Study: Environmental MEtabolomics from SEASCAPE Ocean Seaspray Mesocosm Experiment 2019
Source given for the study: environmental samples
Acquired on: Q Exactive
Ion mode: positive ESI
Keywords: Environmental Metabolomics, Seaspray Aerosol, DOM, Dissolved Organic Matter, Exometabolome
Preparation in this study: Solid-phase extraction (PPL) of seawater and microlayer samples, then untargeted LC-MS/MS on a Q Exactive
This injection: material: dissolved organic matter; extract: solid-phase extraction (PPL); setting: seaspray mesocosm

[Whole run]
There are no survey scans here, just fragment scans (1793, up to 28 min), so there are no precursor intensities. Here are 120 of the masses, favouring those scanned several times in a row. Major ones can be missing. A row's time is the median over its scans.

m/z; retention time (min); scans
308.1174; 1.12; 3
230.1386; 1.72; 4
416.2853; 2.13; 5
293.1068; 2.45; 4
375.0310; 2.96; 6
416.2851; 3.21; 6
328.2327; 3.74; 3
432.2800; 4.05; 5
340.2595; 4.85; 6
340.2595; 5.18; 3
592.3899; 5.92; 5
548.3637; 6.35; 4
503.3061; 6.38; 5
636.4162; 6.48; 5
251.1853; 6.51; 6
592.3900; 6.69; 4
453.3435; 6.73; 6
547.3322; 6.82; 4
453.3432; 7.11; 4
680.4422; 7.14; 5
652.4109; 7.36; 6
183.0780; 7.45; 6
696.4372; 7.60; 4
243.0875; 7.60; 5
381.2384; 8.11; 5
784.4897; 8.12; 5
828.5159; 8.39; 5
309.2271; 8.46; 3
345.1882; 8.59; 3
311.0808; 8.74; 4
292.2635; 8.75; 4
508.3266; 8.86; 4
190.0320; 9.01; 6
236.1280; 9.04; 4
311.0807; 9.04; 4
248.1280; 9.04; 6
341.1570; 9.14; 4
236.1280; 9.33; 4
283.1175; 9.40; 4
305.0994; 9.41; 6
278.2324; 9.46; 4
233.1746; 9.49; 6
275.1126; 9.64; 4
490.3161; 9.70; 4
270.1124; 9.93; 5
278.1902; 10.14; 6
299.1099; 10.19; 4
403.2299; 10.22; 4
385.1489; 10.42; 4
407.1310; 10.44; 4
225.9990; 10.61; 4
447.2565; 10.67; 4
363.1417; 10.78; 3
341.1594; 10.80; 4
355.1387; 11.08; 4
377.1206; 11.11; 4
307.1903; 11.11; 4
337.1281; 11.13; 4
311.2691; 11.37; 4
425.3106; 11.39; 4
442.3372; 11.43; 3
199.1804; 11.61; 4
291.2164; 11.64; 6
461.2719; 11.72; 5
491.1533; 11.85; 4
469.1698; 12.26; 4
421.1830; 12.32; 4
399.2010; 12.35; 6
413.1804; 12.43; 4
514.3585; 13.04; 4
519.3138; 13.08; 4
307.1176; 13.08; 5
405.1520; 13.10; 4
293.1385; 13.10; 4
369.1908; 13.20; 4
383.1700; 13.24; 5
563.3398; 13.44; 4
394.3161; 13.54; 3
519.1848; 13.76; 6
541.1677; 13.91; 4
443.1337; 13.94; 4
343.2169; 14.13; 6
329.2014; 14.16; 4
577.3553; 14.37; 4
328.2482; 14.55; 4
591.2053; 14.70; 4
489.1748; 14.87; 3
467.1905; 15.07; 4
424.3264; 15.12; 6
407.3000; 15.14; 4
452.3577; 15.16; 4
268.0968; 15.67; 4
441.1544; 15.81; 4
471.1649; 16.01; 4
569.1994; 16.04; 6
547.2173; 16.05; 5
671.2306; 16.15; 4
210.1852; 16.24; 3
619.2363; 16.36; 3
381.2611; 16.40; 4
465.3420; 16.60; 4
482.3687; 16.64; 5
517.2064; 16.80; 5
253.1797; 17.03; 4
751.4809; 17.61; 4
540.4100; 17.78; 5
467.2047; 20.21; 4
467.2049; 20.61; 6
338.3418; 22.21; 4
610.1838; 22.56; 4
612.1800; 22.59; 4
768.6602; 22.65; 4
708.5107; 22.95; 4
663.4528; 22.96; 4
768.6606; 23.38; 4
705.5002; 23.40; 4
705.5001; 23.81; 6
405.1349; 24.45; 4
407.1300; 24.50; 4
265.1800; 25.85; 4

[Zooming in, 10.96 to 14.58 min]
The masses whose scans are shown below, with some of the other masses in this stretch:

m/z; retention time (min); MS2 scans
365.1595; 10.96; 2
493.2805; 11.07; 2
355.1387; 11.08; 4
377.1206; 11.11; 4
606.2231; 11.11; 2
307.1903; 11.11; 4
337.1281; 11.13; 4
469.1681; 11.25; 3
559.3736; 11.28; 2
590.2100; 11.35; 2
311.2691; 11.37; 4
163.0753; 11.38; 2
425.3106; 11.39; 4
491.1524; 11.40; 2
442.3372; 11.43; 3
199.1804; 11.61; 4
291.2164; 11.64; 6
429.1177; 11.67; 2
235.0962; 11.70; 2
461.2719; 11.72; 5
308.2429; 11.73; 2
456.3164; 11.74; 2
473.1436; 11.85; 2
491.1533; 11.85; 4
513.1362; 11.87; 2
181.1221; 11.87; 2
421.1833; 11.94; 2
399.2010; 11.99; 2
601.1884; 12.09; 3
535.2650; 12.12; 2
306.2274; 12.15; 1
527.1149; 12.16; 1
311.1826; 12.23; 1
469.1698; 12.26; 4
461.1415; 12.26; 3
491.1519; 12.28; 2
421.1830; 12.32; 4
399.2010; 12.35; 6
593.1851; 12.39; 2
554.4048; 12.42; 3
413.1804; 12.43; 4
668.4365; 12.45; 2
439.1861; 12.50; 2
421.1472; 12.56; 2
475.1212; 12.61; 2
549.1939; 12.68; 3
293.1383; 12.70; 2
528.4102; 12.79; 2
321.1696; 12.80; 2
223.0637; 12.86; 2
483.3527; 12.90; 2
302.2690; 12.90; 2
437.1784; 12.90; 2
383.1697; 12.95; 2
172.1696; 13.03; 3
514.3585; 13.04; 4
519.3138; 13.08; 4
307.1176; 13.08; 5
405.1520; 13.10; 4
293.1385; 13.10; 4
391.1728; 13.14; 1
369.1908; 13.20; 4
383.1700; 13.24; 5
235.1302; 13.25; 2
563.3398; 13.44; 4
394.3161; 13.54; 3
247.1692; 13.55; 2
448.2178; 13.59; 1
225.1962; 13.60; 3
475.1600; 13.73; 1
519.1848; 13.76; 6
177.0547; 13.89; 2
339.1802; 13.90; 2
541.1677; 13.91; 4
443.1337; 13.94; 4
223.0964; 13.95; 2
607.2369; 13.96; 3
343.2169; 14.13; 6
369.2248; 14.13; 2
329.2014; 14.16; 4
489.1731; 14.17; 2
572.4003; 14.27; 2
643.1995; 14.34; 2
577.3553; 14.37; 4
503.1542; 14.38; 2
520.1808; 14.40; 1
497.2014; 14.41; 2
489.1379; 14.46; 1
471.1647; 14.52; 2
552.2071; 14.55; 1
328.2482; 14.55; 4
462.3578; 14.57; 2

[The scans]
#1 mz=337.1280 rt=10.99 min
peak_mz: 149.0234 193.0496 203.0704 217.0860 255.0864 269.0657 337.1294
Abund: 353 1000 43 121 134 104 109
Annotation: Tentative composition C17H21O7+. Confidence 0.71.
Peak assignments: m/z 337.1294 C17H21O7+ (precursor) | m/z 269.0657 C12H13O7+ (loss of C5H8) | m/z 255.0864 C12H15O6+ (loss of C5H6O) | m/z 217.0860 C13H13O3+ | m/z 203.0704 C12H11O3+ | m/z 193.0496 C10H9O4+ | m/z 149.0234 C8H5O3+

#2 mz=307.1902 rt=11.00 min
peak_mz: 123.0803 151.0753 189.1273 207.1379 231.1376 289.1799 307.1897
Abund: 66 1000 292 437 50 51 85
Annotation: Ion formula C18H27O4+; adduct and structure open. Confidence 1.00.
Peak assignments: m/z 307.1897 C18H27O4+ (precursor) | m/z 289.1799 C18H25O3+ (loss of H2O) | m/z 231.1376 C15H19O2+ (loss of C3H8O2) | m/z 207.1379 C13H19O2+ | m/z 189.1273 C13H17O+ | m/z 151.0753 C9H11O2+ | m/z 123.0803 C8H11O+

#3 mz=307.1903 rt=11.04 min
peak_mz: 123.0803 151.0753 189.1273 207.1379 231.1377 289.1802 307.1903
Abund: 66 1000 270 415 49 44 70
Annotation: Ion formula C18H27O4+; adduct and structure open. Confidence 0.97.
Peak assignments: m/z 307.1903 C18H27O4+ (precursor) | m/z 289.1802 C18H25O3+ (loss of H2O) | m/z 231.1377 C15H19O2+ (loss of C3H8O2) | m/z 207.1379 C13H19O2+ | m/z 189.1273 C13H17O+ | m/z 151.0753 C9H11O2+ | m/z 123.0803 C8H11O+

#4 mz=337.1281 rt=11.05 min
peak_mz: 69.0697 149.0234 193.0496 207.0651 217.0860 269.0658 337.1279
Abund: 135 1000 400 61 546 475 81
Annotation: Ion formula C17H21O7+; adduct and structure open. Confidence 0.97. Likely class: Benzene and substituted derivatives.
Peak assignments: m/z 337.1279 C17H21O7+ (precursor) | m/z 269.0658 C12H13O7+ (loss of C5H8) | m/z 217.0860 C13H13O3+ | m/z 207.0651 C11H11O4+ | m/z 193.0496 C10H9O4+ | m/z 149.0234 C8H5O3+ | m/z 69.0697 C5H9+

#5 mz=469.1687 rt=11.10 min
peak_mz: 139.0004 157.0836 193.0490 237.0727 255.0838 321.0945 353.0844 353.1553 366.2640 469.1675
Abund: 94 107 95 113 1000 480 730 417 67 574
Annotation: Likely formula C20H30O11 ([M+Na]+, ion C20H30NaO11+). Confidence 0.91. Likely class: Carboxylic acids and derivatives.
Peak assignments: m/z 469.1675 C20H30NaO11+ (precursor) | m/z 353.1553 C16H26NaO7+ | m/z 353.0844 C14H18NaO9+ | m/z 321.0945 C14H18NaO7+ | m/z 255.0838 C10H16NaO6+ | m/z 237.0727 C10H14NaO5+ | m/z 193.0490 C10H9O4+ | m/z 157.0836 C6H14NaO3+ | m/z 139.0004 C4H4NaO4+

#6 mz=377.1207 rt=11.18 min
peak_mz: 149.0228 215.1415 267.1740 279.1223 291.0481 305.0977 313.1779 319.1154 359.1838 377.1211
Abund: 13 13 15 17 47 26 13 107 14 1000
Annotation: Ion formula C17H22NaO8+; adduct and structure open. Confidence 0.93.
Peak assignments: m/z 377.1211 C17H22NaO8+ (precursor) | m/z 319.1154 C15H20NaO6+ (loss of C2H2O2) | m/z 291.0481 C12H12NaO7+ (loss of C5H10O) | m/z 279.1223 C15H19O5+ (loss of C2H3NaO3) | m/z 149.0228 C8H5O3+

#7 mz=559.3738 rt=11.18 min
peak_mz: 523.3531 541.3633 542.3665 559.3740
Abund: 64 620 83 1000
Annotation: Tentative composition C32H51N2O6+. Confidence 0.57.
Ranked candidates for C32H50N2O6 [M+H]+: CC1CC(C)CC(C)C(O)C(C#N)=CC=CCC(C2CCCC2C(=O)N2CCOCC2)OC(=O)CC(O)C(C)C1 (0.12) | CC1(C)CC(C(CC(=O)O)NC(=O)CON=C2C=C3CCC4C(CCC5(C)C4CCC5(C)O)C3(C)CC2)CCO1 (0.04) | other (0.84)
Peak assignments: m/z 559.3740 C32H51N2O6+ (precursor) | m/z 541.3633 C32H49N2O5+ (loss of H2O) | m/z 523.3531 C32H47N2O4+ (loss of 2 H2O)

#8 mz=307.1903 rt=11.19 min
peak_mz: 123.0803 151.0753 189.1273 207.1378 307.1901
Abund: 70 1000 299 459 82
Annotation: Ion formula C18H27O4+; adduct and structure open. Confidence 0.97.
Peak assignments: m/z 307.1901 C18H27O4+ (precursor) | m/z 207.1378 C13H19O2+ | m/z 189.1273 C13H17O+ | m/z 151.0753 C9H11O2+ | m/z 123.0803 C8H11O+

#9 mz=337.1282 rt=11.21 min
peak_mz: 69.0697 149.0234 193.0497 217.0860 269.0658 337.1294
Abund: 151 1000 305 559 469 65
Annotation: Likely formula C17H20O7 ([M+H]+, ion C17H21O7+). Confidence 0.79. Likely class: Benzene and substituted derivatives.
Peak assignments: m/z 337.1294 C17H21O7+ (precursor) | m/z 269.0658 C12H13O7+ (loss of C5H8) | m/z 217.0860 C13H13O3+ | m/z 193.0497 C10H9O4+ | m/z 149.0234 C8H5O3+ | m/z 69.0697 C5H9+

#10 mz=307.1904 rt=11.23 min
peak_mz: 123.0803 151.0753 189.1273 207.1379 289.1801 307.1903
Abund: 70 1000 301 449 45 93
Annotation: Ion formula C18H27O4+; adduct and structure open. Confidence 1.00.
Peak assignments: m/z 307.1903 C18H27O4+ (precursor) | m/z 289.1801 C18H25O3+ (loss of H2O) | m/z 207.1379 C13H19O2+ | m/z 189.1273 C13H17O+ | m/z 151.0753 C9H11O2+ | m/z 123.0803 C8H11O+

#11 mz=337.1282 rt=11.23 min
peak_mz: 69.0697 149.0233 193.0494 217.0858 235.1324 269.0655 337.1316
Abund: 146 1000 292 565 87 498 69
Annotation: Ion formula C17H21O7+; adduct and structure open. Confidence 0.97. Likely class: Benzene and substituted derivatives.
Peak assignments: m/z 337.1316 C17H21O7+ (precursor) | m/z 269.0655 C12H13O7+ (loss of C5H8) | m/z 235.1324 C14H19O3+ | m/z 217.0858 C13H13O3+ | m/z 193.0494 C10H9O4+ | m/z 149.0233 C8H5O3+ | m/z 69.0697 C5H9+

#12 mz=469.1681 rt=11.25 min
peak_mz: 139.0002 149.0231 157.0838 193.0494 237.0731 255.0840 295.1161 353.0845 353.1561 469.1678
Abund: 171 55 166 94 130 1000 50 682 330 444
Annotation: Likely formula C20H30O11 ([M+Na]+, ion C20H30NaO11+). Confidence 0.94. Likely class: Carboxylic acids and derivatives.
Peak assignments: m/z 469.1678 C20H30NaO11+ (precursor) | m/z 353.1561 C16H26NaO7+ | m/z 353.0845 C14H18NaO9+ | m/z 295.1161 C15H19O6+ | m/z 255.0840 C10H16NaO6+ | m/z 237.0731 C10H14NaO5+ | m/z 193.0494 C10H9O4+ | m/z 157.0838 C6H14NaO3+ | m/z 149.0231 C8H5O3+ | m/z 139.0002 C4H4NaO4+

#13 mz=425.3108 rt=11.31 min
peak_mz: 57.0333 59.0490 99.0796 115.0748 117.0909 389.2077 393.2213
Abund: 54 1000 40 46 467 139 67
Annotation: [M+H]+, C21H44O8, CC(O)COC(C)COC(C)COC(C)COC(C)COC(C)COC(C)CO, PPG (7) [level 2]. Class: Organic oxygen compounds > Organooxygen compounds.
Peak assignments: m/z 117.0909 C6H13O2+ | m/z 115.0748 C6H11O2+ | m/z 99.0796 C6H11O+ | m/z 59.0490 C3H7O+ | m/z 57.0333 C3H5O+

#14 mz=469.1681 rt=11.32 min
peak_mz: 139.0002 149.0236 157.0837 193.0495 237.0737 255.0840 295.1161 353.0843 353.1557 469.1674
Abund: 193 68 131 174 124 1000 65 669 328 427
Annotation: Likely formula C20H30O11 ([M+Na]+, ion C20H30NaO11+). Confidence 0.94. Likely class: Carboxylic acids and derivatives.
Peak assignments: m/z 469.1674 C20H30NaO11+ (precursor) | m/z 353.1557 C16H26NaO7+ | m/z 353.0843 C14H18NaO9+ | m/z 295.1161 C15H19O6+ | m/z 255.0840 C10H16NaO6+ | m/z 237.0737 C10H14NaO5+ | m/z 193.0495 C10H9O4+ | m/z 157.0837 C6H14NaO3+ | m/z 149.0236 C8H5O3+ | m/z 139.0002 C4H4NaO4+

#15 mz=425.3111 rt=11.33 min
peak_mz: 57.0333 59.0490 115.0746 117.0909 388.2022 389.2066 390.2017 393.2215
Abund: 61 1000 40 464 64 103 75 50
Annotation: Level 3: C21H44O8 | [M+H]+ | PPG (7) or isomer | CC(O)COC(C)COC(C)COC(C)COC(C)COC(C)COC(C)CO. Belongs to Organooxygen compounds.
Peak assignments: m/z 117.0909 C6H13O2+ | m/z 115.0746 C6H11O2+ | m/z 59.0490 C3H7O+ | m/z 57.0333 C3H5O+

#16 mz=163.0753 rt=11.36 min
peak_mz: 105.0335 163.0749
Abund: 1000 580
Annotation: Ion formula C10H11O2+; adduct and structure open. Confidence 1.00.
Peak assignments: m/z 163.0749 C10H11O2+ (precursor) | m/z 105.0335 C7H5O+ (loss of C3H6O)

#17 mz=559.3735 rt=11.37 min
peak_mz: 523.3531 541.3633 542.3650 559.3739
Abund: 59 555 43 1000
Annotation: Tentative composition C32H51N2O6+. Confidence 0.57.
Ranked candidates for C32H50N2O6 [M+H]+: CC1CC(C)CC(C)C(O)C(C#N)=CC=CCC(C2CCCC2C(=O)N2CCOCC2)OC(=O)CC(O)C(C)C1 (0.12) | CC1(C)CC(C(CC(=O)O)NC(=O)CON=C2C=C3CCC4C(CCC5(C)C4CCC5(C)O)C3(C)CC2)CCO1 (0.04) | other (0.84)
Peak assignments: m/z 559.3739 C32H51N2O6+ (precursor) | m/z 541.3633 C32H49N2O5+ (loss of H2O) | m/z 523.3531 C32H47N2O4+ (loss of 2 H2O)

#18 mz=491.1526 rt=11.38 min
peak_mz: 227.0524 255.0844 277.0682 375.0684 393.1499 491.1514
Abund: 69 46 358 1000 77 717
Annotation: Likely formula C22H28O11 ([M+Na]+, ion C22H28NaO11+). Confidence 0.96.
Peak assignments: m/z 491.1514 C22H28NaO11+ (precursor) | m/z 393.1499 C18H26NaO8+ (loss of C4H2O3) | m/z 375.0684 C16H16NaO9+ | m/z 277.0682 C12H14NaO6+ | m/z 255.0844 C10H16NaO6+ | m/z 227.0524 C8H12NaO6+

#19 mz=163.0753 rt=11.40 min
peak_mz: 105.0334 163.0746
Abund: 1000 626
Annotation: Ion formula C10H11O2+; adduct and structure open. Confidence 1.00.
Peak assignments: m/z 163.0746 C10H11O2+ (precursor) | m/z 105.0334 C7H5O+ (loss of C3H6O)

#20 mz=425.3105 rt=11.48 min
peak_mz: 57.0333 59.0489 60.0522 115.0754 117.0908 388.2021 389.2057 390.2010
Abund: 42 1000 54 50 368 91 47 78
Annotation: [M+H]+ of PPG (7) (C21H44O8); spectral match. CC(O)COC(C)COC(C)COC(C)COC(C)COC(C)COC(C)CO. Compound class: Organic oxygen compounds > Organooxygen compounds.
Peak assignments: m/z 117.0908 C6H13O2+ | m/z 115.0754 C6H11O2+ | m/z 59.0489 C3H7O+ | m/z 57.0333 C3H5O+

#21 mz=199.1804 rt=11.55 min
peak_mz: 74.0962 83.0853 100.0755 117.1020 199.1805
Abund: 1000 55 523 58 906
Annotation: Likely formula C11H22N2O ([M+H]+, ion C11H23N2O+). Confidence 0.95. Likely class: Organic carbonic acids and derivatives.
Ranked candidates for C11H22N2O [M+H]+: 3-cyclohexyl-1,1-diethylurea, CCN(CC)C(=O)NC1CCCCC1 (0.20) | other (0.80)
Peak assignments: m/z 199.1805 C11H23N2O+ (precursor) | m/z 117.1020 C5H13N2O+ (loss of C6H10) | m/z 100.0755 C5H10NO+ (loss of C6H13N) | m/z 83.0853 C6H11+ | m/z 74.0962 C4H12N+

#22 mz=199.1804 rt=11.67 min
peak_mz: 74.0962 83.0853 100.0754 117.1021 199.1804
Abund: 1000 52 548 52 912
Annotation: Likely formula C11H22N2O ([M+H]+, ion C11H23N2O+). Confidence 0.95. Likely class: Organic carbonic acids and derivatives.
Ranked candidates for C11H22N2O [M+H]+: 3-cyclohexyl-1,1-diethylurea, CCN(CC)C(=O)NC1CCCCC1 (0.20) | other (0.80)
Peak assignments: m/z 199.1804 C11H23N2O+ (precursor) | m/z 117.1021 C5H13N2O+ (loss of C6H10) | m/z 100.0754 C5H10NO+ (loss of C6H13N) | m/z 83.0853 C6H11+ | m/z 74.0962 C4H12N+

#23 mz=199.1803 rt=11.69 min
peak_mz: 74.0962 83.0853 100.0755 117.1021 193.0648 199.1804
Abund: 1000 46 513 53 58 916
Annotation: Likely formula C11H22N2O ([M+H]+, ion C11H23N2O+). Confidence 0.94. Likely class: Organic carbonic acids and derivatives.
Ranked candidates for C11H22N2O [M+H]+: 3-cyclohexyl-1,1-diethylurea, CCN(CC)C(=O)NC1CCCCC1 (0.20) | other (0.80)
Peak assignments: m/z 199.1804 C11H23N2O+ (precursor) | m/z 117.1021 C5H13N2O+ (loss of C6H10) | m/z 100.0755 C5H10NO+ (loss of C6H13N) | m/z 83.0853 C6H11+ | m/z 74.0962 C4H12N+

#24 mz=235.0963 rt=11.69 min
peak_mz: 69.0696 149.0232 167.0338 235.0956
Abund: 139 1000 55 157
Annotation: Ion formula C13H15O4+; adduct and structure open. Confidence 0.99.
Ranked candidates for C13H14O4 [M+H]+: O=C1OCCCCCOC(=O)c2ccccc21 (0.09) | 4,4-dimethyl-3,5-dihydro-2,6-benzodioxonine-1,7-dione, CC1(C)COC(=O)c2ccccc2C(=O)OC1 (0.05) | CC1(C)COC(=O)c2cccc(c2)C(=O)OC1 (0.04) | other (0.82)
Peak assignments: m/z 235.0956 C13H15O4+ (precursor) | m/z 167.0338 C8H7O4+ (loss of C5H8) | m/z 149.0232 C8H5O3+ (loss of C5H10O) | m/z 69.0696 C5H9+

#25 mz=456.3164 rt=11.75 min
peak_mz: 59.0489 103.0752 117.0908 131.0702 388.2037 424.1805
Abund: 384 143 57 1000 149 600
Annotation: Likely formula C21H42O9 ([M+NH4]+, ion C21H46NO9+). Confidence 0.95.
Ranked candidates for C21H42O9 [M+NH4]+: CC(O)COC(C)COC(C)COC(C)COC(C)COC(C)COC(C)C(=O)O (in silico) (0.14) | CC(O)COC(C)COC(C)COC(C)COC(C)COC(C)COCCC(=O)O (0.05) | other (0.81)
Peak assignments: m/z 131.0702 C6H11O3+ | m/z 117.0908 C6H13O2+ | m/z 103.0752 C5H11O2+ | m/z 59.0489 C3H7O+

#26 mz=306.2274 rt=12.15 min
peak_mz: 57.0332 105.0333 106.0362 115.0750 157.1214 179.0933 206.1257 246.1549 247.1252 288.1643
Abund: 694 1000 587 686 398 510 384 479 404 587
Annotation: Small ions: 115.0750 C6H11O2+, 57.0332 C3H5O+. Ranked ion formulas (unconfirmed): C15H32NO5+, score 0.09. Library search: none.

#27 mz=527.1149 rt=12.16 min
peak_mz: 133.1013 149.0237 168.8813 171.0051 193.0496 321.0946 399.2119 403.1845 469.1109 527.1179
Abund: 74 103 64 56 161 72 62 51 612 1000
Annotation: Small ions: 133.1013 C10H13+. No confident formula. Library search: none.

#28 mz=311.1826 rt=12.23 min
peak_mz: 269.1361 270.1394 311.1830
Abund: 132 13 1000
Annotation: Tentative composition C15H28NaO5+. Confidence 0.64. Likely class: Fatty Acyls.
Peak assignments: m/z 311.1830 C15H28NaO5+ (precursor) | m/z 269.1361 C12H22NaO5+ (loss of C3H6)

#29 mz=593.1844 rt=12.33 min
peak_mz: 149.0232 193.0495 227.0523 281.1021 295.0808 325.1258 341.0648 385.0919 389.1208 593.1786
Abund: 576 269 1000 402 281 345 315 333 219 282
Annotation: Tentative composition C26H34NaO14+. This scan alone may not settle the call. Confidence 0.68.
Peak assignments: m/z 593.1786 C26H34NaO14+ (precursor) | m/z 389.1208 C18H22NaO8+ | m/z 325.1258 C14H22NaO7+ | m/z 295.0808 C14H15O7+ | m/z 281.1021 C14H17O6+ | m/z 227.0523 C8H12NaO6+ | m/z 193.0495 C10H9O4+ | m/z 149.0232 C8H5O3+

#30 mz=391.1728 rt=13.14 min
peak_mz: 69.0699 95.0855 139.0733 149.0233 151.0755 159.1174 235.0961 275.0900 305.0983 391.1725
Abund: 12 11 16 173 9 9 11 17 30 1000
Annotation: Tentative composition C19H28NaO7+. Confidence 0.81.
Peak assignments: m/z 391.1725 C19H28NaO7+ (precursor) | m/z 305.0983 C14H18NaO6+ (loss of C5H10O) | m/z 235.0961 C13H15O4+ | m/z 159.1174 C12H15+ | m/z 151.0755 C9H11O2+ | m/z 149.0233 C8H5O3+ | m/z 139.0733 C6H12NaO2+ | m/z 95.0855 C7H11+ | m/z 69.0699 C5H9+

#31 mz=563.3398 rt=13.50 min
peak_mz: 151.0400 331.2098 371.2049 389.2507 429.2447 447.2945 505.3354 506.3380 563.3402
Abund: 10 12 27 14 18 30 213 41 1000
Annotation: Likely formula C26H52O11 ([M+Na]+, ion C26H52NaO11+). Confidence 0.80.
Ranked candidates for C26H52O11 [M+Na]+: CC(O)COC(C)COC(C)COC(C)COC(C)COC(C)COC(C)COC(C)COCC(=O)O (in silico) (0.09) | CC(CO)OCC(C)OCC(C)OCC(C)OCC(C)OCC(C)OCC(C)OCC(C)OCC(=O)O (in silico) (0.06) | other (0.85)
Peak assignments: m/z 563.3402 C26H52NaO11+ (precursor) | m/z 447.2945 C23H43O8+ | m/z 429.2447 C20H38NaO8+ | m/z 389.2507 C18H38NaO7+ | m/z 371.2049 C17H32NaO7+

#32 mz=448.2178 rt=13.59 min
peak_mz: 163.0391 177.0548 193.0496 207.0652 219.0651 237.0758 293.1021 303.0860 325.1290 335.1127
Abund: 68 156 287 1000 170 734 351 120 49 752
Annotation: Tentative composition C20H34NO10+. Confidence 0.53.
Peak assignments: m/z 335.1127 C17H19O7+ | m/z 237.0758 C12H13O5+ | m/z 219.0651 C12H11O4+ | m/z 207.0652 C11H11O4+ | m/z 193.0496 C10H9O4+ | m/z 177.0548 C10H9O3+ | m/z 163.0391 C9H7O3+

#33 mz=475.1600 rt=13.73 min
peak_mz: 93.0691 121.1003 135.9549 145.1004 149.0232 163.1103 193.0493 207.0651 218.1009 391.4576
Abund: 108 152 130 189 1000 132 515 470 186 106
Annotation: Tentative composition C24H27O10+. Confidence 0.73.
Peak assignments: m/z 207.0651 C11H11O4+ | m/z 193.0493 C10H9O4+ | m/z 149.0232 C8H5O3+ | m/z 145.1004 C11H13+ | m/z 121.1003 C9H13+ | m/z 93.0691 C7H9+

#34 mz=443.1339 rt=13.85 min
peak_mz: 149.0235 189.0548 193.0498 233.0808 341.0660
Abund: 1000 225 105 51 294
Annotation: Tentative composition C23H23O9+. Confidence 0.90.
Peak assignments: m/z 341.0660 C18H13O7+ | m/z 233.0808 C13H13O4+ | m/z 193.0498 C10H9O4+ | m/z 189.0548 C11H9O3+ | m/z 149.0235 C8H5O3+

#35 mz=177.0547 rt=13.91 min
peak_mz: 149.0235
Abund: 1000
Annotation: Tentatively Monoethyl phthalate, CCOC(=O)c1ccccc1C(=O)O (C10H10O4, [M+H-H2O]+). Confidence 0.63.
Ranked candidates for C10H10O4 [M+H-H2O]+: Monoethyl phthalate, CCOC(=O)c1ccccc1C(=O)O (0.63) | other (0.37)
Peak assignments: m/z 149.0235 C8H5O3+ (loss of C2H4)

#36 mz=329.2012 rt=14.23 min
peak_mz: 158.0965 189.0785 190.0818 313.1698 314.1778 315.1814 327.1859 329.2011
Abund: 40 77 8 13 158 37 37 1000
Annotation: Tentative composition C23H25N2+. Confidence 0.87.
Peak assignments: m/z 329.2011 C23H25N2+ (precursor) | m/z 314.1778 C22H22N2+• | m/z 313.1698 C22H21N2+ (loss of CH4) | m/z 158.0965 C11H12N+

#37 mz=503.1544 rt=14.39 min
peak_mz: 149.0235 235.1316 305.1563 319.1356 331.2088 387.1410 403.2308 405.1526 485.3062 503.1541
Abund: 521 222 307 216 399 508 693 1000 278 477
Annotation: Ion formula C25H27O11+; adduct and structure open. This scan alone may not settle the call.

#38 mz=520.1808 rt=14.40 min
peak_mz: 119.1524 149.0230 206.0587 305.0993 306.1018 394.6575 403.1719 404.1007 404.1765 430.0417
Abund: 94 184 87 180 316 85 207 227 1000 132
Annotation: Tentative composition C25H30NO11+. This ion alone may not settle the call.

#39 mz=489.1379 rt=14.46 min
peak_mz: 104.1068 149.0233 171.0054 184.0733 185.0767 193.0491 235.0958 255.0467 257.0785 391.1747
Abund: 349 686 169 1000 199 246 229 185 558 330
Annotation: Small ions: 104.1068 C5H14NO+. Often a marker: 104.1068 (choline); isomers are possible. No confident formula. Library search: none.

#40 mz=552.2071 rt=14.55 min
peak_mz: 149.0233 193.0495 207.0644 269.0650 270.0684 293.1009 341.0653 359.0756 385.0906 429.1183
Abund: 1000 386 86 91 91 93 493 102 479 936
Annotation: Likely formula C26H30O12 ([M+NH4]+, ion C26H34NO12+). Much of the strong signal is not assigned to this ion.

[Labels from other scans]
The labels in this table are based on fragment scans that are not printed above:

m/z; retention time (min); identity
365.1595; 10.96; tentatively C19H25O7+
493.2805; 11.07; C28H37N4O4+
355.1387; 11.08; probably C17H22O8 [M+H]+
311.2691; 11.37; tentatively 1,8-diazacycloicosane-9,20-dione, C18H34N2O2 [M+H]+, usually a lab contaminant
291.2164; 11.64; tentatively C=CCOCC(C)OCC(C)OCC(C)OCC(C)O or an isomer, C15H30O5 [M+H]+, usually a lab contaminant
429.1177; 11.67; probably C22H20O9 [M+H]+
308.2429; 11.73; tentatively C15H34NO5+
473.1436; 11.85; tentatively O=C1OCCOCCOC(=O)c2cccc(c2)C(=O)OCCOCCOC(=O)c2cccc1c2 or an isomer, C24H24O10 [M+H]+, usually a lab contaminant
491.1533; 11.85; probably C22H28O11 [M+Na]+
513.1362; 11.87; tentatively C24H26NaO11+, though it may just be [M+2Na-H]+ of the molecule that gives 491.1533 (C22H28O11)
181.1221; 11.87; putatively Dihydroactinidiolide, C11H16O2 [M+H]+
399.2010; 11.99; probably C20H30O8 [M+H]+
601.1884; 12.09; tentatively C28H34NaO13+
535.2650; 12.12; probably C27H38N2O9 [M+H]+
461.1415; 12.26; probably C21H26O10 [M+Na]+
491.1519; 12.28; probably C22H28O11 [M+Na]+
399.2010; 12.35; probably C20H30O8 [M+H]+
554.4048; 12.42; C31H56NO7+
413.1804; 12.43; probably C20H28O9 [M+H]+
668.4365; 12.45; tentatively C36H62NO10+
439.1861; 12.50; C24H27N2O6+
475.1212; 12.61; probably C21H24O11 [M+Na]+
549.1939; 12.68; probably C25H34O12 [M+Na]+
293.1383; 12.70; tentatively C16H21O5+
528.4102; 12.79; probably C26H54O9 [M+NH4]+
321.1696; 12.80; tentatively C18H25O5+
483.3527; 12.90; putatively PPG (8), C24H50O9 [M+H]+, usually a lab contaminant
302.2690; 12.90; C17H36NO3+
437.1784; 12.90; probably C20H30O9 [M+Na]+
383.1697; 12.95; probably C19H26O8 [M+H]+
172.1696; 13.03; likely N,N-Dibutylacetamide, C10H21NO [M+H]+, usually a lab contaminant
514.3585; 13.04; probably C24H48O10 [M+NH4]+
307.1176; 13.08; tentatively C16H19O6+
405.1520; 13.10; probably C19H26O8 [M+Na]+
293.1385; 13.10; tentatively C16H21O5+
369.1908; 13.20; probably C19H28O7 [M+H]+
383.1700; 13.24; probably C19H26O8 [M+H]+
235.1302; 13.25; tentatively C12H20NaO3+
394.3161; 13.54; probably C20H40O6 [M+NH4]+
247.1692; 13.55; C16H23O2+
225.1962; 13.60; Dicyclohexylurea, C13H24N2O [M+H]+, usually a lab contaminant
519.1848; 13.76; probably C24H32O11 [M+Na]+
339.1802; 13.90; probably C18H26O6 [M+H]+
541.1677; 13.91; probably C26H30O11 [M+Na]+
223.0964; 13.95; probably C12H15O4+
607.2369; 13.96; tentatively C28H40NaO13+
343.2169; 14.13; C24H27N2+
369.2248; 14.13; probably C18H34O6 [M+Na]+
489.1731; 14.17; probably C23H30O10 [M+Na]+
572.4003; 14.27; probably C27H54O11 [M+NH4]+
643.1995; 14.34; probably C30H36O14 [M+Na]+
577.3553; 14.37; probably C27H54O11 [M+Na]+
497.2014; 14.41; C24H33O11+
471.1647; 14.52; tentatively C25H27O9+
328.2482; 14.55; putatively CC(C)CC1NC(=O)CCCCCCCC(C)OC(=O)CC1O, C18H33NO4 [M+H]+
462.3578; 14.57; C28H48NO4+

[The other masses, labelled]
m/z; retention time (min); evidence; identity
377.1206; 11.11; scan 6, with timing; probably [M+Na]+ of the molecule that gives 355.1387 (C17H22O8)
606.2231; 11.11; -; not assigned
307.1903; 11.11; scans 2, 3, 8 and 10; C18H27O4+
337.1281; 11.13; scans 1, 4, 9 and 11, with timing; probably [M+H-H2O]+ of the molecule that gives 355.1387 (C17H22O8)
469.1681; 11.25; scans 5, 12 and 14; probably C20H30O11 [M+Na]+
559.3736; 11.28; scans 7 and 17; tentatively C32H51N2O6+
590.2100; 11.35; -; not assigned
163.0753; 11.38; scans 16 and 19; C10H11O2+
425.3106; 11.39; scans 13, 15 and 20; putatively PPG (7), C21H44O8 [M+H]+, usually a lab contaminant
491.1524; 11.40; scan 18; probably C22H28O11 [M+Na]+
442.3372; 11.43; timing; probably [M+NH4]+ of the molecule that gives 425.3106 (putatively PPG (7)), usually a lab contaminant
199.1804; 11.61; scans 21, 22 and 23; probably C11H22N2O [M+H]+
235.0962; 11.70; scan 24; C13H15O4+
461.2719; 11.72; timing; probably [M+Na]+ of the molecule that gives 456.3164 (C21H42O9)
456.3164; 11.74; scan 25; probably C21H42O9 [M+NH4]+
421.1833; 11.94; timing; probably [M+Na]+ of the molecule that gives 399.2010 (C20H30O8)
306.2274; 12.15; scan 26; not assigned
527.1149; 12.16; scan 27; not assigned
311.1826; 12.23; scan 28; tentatively C15H28NaO5+
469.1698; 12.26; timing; probably [M+H]+ of the molecule that gives 491.1519 (C22H28O11)
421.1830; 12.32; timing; probably [M+Na]+ of the molecule that gives 399.2010 (C20H30O8)
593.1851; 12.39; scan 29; tentatively C26H34NaO14+
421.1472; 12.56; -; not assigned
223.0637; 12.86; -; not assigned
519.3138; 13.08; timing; probably [M+Na]+ of the molecule that gives 514.3585 (C24H48O10)
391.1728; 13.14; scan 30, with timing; probably [M+Na]+ of the molecule that gives 369.1908 (C19H28O7)
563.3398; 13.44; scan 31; probably C26H52O11 [M+Na]+
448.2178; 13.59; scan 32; tentatively C20H34NO10+
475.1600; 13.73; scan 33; tentatively C24H27O10+
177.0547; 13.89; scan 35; tentatively Monoethyl phthalate, C10H10O4 [M+H-H2O]+, usually a lab contaminant
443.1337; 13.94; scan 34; tentatively C23H23O9+
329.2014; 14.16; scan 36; tentatively C23H25N2+
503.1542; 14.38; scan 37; probably C25H27O11+
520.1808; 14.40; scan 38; tentatively C25H30NO11+
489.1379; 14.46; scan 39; not assigned
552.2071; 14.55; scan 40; probably C26H30O12 [M+NH4]+ (the spectrum may be mixed)

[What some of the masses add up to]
- At 11.08 min, 3 masses probably come from one molecule, C17H22O8: 355.1387 [M+H]+, 377.1206 [M+Na]+ and 337.1281 [M+H-H2O]+.
- At 11.39 min, 2 masses probably come from one molecule, putatively PPG (7) (C21H44O8), usually a lab contaminant: 425.3106 [M+H]+ and 442.3372 [M+NH4]+.
- At 11.74 min, 2 masses probably come from one molecule, C21H42O9: 456.3164 [M+NH4]+ and 461.2719 [M+Na]+.
- At 11.99 min, 2 masses probably come from one molecule, C20H30O8: 399.2010 [M+H]+ and 421.1833 [M+Na]+.
- At 12.28 min, 2 masses probably come from one molecule, C22H28O11: 491.1519 [M+Na]+ and 469.1698 [M+H]+.
- At 12.35 min, 2 masses probably come from one molecule, C20H30O8: 399.2010 [M+H]+ and 421.1830 [M+Na]+.
- At 13.04 min, 2 masses probably come from one molecule, C24H48O10: 514.3585 [M+NH4]+ and 519.3138 [M+Na]+.
- At 13.20 min, 2 masses probably come from one molecule, C19H28O7: 369.1908 [M+H]+ and 391.1728 [M+Na]+.